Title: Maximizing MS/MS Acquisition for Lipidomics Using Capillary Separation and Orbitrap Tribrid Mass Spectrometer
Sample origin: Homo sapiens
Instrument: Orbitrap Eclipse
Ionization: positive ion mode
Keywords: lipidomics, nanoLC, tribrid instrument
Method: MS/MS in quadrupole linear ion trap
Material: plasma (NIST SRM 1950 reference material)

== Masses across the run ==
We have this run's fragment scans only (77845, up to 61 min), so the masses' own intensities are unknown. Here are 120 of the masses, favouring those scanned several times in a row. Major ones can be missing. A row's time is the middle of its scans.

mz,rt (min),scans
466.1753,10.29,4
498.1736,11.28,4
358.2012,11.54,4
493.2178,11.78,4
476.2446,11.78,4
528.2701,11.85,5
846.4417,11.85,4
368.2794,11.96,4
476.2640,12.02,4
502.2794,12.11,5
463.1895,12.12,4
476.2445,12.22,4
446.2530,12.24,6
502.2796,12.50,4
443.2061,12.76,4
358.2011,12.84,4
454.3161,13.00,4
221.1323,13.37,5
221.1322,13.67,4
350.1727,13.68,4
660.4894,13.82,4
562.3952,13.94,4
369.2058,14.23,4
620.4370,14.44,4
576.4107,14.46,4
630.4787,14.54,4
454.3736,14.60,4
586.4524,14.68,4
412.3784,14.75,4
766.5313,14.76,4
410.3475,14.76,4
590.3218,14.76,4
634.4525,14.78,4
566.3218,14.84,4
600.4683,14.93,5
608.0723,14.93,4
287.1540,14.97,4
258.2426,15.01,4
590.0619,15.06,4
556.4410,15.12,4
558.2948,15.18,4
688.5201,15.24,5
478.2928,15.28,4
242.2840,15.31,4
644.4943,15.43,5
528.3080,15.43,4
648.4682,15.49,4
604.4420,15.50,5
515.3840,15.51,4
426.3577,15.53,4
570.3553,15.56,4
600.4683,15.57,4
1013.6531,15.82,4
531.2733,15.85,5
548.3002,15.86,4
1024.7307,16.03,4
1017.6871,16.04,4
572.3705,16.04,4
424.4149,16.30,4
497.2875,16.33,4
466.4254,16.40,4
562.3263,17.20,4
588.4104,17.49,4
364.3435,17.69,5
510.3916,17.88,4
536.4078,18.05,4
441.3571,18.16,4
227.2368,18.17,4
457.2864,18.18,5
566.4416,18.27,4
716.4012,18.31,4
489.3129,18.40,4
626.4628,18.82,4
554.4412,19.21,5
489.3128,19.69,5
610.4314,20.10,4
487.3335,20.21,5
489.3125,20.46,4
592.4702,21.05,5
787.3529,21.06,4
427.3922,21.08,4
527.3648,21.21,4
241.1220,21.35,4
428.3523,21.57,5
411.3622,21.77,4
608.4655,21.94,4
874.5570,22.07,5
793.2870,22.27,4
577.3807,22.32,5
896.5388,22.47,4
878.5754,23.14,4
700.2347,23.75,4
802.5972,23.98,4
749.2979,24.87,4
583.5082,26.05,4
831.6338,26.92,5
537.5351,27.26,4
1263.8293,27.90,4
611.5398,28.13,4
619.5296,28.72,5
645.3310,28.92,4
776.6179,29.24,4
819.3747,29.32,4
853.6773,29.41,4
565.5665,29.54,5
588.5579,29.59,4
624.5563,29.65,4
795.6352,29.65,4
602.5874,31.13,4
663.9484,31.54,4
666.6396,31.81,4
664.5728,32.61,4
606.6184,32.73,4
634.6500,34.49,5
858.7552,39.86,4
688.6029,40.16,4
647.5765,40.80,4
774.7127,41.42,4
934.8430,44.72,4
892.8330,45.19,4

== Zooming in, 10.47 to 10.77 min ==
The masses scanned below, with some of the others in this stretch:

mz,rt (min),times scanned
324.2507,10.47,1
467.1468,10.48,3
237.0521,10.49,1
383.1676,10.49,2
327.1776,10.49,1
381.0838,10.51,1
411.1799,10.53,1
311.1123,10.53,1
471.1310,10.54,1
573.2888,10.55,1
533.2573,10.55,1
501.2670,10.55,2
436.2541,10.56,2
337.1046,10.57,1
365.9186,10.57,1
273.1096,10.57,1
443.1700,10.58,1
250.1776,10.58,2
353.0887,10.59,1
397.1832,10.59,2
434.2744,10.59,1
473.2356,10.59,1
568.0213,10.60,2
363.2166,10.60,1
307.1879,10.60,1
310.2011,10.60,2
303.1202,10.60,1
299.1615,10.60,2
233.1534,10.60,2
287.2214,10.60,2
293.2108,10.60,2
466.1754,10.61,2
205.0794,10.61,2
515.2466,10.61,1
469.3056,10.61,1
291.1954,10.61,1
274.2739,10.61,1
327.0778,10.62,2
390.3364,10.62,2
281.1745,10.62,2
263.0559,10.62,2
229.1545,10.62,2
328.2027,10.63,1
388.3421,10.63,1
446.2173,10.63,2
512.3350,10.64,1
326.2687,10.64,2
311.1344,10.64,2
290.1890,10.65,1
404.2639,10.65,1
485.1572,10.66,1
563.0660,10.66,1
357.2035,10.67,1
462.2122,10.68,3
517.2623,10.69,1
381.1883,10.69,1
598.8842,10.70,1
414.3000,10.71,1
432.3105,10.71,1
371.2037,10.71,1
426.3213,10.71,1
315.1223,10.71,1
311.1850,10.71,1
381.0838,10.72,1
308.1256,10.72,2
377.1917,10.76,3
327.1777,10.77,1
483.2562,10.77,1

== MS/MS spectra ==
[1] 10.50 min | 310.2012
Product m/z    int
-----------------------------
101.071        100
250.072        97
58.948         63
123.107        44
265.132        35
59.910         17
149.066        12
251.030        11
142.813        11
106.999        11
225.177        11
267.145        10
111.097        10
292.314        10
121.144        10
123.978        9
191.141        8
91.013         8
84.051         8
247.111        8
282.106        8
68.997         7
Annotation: Ion formula probably C17H28NO4+. Some main peaks are unassigned, so the spectrum may be mixed.

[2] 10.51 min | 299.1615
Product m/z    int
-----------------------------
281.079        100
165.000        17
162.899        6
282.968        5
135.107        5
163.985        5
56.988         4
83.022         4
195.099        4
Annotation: Ion formula probably C17H24NaO3+. This ion alone may not settle the call. Some main peaks are unassigned, so the spectrum may be mixed.

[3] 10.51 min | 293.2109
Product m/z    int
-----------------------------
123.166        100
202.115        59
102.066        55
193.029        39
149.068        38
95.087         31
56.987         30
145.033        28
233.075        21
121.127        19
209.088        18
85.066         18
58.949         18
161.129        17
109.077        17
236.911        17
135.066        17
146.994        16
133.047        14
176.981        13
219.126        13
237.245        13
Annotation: Unassigned.

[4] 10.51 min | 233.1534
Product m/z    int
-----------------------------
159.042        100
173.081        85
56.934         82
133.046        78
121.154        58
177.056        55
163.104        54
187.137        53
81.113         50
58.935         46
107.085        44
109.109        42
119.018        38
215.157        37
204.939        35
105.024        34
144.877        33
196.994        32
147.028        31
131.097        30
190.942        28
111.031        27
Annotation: Unassigned.

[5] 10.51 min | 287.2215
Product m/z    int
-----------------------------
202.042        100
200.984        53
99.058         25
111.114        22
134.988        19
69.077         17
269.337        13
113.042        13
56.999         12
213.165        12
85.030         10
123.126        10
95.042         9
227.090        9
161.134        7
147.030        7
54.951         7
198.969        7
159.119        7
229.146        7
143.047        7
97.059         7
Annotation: Ion formula probably C16H31O4+. Some main peaks are unassigned, so the spectrum may be mixed.

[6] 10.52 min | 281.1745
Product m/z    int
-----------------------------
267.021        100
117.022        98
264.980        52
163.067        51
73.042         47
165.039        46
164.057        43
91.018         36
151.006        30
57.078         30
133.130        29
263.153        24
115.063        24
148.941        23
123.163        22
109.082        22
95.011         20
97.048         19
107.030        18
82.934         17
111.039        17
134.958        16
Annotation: Unknown.

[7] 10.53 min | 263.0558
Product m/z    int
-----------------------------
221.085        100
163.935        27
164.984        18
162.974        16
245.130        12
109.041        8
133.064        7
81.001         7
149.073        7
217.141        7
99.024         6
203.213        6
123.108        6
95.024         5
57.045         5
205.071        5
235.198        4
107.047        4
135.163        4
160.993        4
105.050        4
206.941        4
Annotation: No annotation.

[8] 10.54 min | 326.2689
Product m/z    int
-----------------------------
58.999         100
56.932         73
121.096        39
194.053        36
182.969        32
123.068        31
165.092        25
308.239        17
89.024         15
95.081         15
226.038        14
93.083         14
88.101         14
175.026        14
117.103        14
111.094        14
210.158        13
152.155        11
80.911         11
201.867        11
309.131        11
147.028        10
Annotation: Ion formula probably C19H36NO3+.

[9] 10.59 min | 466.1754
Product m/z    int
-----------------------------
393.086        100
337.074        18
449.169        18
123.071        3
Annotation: Not annotated.

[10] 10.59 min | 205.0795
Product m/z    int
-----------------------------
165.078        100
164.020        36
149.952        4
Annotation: Ion formula probably C11H13N2S+. A better scan would help confirm this. Some main peaks are unassigned, so the spectrum may be mixed.

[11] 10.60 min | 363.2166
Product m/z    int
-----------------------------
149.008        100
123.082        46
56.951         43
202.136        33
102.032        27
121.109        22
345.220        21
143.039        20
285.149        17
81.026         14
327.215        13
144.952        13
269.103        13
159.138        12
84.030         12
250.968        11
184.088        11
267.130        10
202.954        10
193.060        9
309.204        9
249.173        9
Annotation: Ion formula probably C21H31O5+. Some main peaks are unassigned, so the spectrum may be mixed.

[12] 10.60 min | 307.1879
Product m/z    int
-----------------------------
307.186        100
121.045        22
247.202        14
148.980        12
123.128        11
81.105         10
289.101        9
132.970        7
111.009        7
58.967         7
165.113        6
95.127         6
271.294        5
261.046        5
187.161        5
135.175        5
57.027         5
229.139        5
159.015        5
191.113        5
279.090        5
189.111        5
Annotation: Unknown.

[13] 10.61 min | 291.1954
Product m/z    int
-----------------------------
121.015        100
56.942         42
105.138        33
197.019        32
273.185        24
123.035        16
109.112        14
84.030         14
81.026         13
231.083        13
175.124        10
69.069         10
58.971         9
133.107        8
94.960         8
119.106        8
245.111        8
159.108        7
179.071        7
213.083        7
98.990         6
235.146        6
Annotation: Ion formula probably C18H27O3+. Some main peaks are unassigned, so the spectrum may be mixed.

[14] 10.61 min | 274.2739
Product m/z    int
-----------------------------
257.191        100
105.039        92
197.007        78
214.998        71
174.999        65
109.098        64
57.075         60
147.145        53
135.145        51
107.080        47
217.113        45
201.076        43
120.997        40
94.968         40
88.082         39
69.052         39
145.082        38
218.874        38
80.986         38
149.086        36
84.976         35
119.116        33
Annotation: Ion formula probably C16H36NO2+. Some main peaks are unassigned, so the spectrum may be mixed.

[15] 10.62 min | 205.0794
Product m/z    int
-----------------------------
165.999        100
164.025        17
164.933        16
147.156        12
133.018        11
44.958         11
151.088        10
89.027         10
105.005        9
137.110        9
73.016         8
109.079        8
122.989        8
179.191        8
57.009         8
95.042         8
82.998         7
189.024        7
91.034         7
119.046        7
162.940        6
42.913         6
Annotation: Ion formula probably C11H13N2S+. A better scan would help confirm this. Some main peaks are unassigned, so the spectrum may be mixed.

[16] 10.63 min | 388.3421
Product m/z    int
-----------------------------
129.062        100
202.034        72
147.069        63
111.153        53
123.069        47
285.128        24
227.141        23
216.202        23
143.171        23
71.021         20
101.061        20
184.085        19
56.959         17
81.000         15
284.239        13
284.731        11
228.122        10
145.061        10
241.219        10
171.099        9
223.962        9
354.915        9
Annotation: Ion formula probably C22H46NO4+. Some main peaks are unassigned, so the spectrum may be mixed.

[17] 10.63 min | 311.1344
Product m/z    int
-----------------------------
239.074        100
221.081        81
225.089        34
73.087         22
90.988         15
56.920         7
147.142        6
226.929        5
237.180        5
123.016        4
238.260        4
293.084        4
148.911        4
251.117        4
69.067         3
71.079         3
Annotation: Likely siloxane background ion. A better scan would help confirm this.

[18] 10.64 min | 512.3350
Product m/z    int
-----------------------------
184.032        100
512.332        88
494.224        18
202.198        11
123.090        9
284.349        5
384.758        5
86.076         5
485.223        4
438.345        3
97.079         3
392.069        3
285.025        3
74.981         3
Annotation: Ion formula probably C24H51NO8P+. A better scan would help confirm this.

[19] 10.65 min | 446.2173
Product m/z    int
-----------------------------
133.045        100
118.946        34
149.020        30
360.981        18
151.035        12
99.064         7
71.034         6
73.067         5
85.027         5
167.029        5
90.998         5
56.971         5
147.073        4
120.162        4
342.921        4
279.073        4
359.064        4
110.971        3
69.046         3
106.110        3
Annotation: Ion formula probably C24H32NO7+. A better scan would help confirm this. Some main peaks are unassigned, so the spectrum may be mixed.

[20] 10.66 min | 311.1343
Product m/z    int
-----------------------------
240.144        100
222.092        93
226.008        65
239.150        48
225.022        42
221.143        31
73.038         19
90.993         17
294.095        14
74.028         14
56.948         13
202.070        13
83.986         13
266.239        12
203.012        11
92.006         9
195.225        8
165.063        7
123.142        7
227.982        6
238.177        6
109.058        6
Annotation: Likely siloxane background ion. A better scan would help confirm this.

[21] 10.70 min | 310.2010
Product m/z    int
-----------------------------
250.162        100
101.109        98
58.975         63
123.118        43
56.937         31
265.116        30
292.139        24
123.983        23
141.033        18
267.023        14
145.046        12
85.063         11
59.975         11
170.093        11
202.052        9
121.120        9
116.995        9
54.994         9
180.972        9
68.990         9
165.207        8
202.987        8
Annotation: Ion formula probably C17H28NO4+. A better scan would help confirm this. Some main peaks are unassigned, so the spectrum may be mixed.

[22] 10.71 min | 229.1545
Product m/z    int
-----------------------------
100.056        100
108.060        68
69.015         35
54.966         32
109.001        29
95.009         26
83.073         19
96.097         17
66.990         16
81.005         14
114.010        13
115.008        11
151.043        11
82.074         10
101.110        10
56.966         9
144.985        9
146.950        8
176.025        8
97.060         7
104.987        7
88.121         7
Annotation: Ion formula probably C11H21N2O3+. A better scan would help confirm this. Some main peaks are unassigned, so the spectrum may be mixed.

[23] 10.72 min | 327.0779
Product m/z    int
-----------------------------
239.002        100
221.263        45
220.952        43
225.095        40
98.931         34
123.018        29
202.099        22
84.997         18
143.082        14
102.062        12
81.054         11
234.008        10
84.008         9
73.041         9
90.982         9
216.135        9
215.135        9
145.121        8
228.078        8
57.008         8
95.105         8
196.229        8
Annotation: Unknown.

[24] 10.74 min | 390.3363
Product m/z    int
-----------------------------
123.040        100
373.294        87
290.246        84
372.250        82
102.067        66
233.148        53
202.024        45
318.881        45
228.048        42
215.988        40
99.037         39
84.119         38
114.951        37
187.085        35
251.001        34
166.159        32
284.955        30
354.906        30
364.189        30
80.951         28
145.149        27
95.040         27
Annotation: Ion formula probably C25H44NO2+.

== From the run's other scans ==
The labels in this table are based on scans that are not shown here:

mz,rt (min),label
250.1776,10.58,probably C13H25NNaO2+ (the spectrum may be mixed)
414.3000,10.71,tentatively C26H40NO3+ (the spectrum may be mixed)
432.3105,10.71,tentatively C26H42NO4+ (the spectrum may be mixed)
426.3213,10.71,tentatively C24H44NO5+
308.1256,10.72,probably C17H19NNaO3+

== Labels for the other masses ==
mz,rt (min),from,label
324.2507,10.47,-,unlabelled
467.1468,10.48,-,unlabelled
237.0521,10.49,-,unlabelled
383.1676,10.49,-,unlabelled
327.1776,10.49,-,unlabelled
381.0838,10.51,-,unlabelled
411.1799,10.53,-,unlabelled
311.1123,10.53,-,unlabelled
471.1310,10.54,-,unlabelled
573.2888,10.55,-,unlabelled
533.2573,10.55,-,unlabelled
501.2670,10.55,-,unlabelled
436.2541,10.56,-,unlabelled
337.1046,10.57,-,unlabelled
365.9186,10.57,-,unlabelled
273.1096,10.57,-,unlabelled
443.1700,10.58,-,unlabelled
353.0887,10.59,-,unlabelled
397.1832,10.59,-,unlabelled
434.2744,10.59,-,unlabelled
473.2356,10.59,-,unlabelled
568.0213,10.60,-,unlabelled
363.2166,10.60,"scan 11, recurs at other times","tentatively C21H31O5+ (the spectrum may be mixed) (perhaps background, or a peak's tail)"
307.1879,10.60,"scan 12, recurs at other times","unlabelled (perhaps background, or a peak's tail)"
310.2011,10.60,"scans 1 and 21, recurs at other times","tentatively C17H28NO4+ (the spectrum may be mixed) (perhaps background, or a peak's tail)"
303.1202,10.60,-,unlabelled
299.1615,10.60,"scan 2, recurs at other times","tentatively C17H24NaO3+ (the spectrum may be mixed) (perhaps background, or a peak's tail)"
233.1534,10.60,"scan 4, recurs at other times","unlabelled (perhaps background, or a peak's tail)"
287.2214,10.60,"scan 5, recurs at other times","tentatively C16H31O4+ (the spectrum may be mixed) (perhaps background, or a peak's tail)"
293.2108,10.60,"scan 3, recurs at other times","unlabelled (perhaps background, or a peak's tail)"
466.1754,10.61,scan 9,unlabelled
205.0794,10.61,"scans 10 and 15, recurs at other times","tentatively C11H13N2S+ (the spectrum may be mixed) (perhaps background, or a peak's tail)"
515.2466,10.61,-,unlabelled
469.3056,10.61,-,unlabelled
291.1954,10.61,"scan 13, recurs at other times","tentatively C18H27O3+ (the spectrum may be mixed) (perhaps background, or a peak's tail)"
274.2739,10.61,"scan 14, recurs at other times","tentatively C16H36NO2+ (the spectrum may be mixed) (perhaps background, or a peak's tail)"
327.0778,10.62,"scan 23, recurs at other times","unlabelled (perhaps background, or a peak's tail)"
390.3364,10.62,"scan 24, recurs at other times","tentatively C25H44NO2+ (perhaps background, or a peak's tail)"
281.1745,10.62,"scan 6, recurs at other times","unlabelled (perhaps background, or a peak's tail)"
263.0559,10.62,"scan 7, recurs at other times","unlabelled (perhaps background, or a peak's tail)"
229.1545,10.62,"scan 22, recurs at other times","tentatively C11H21N2O3+ (the spectrum may be mixed) (perhaps background, or a peak's tail)"
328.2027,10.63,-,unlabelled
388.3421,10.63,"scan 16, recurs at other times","tentatively C22H46NO4+ (the spectrum may be mixed) (perhaps background, or a peak's tail)"
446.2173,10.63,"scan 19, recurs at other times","tentatively C24H32NO7+ (the spectrum may be mixed) (perhaps background, or a peak's tail)"
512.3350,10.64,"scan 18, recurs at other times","tentatively C24H51NO8P+ (perhaps background, or a peak's tail)"
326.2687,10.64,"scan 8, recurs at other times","tentatively C19H36NO3+ (perhaps background, or a peak's tail)"
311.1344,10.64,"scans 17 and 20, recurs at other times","probably a siloxane background ion (perhaps background, or a peak's tail)"
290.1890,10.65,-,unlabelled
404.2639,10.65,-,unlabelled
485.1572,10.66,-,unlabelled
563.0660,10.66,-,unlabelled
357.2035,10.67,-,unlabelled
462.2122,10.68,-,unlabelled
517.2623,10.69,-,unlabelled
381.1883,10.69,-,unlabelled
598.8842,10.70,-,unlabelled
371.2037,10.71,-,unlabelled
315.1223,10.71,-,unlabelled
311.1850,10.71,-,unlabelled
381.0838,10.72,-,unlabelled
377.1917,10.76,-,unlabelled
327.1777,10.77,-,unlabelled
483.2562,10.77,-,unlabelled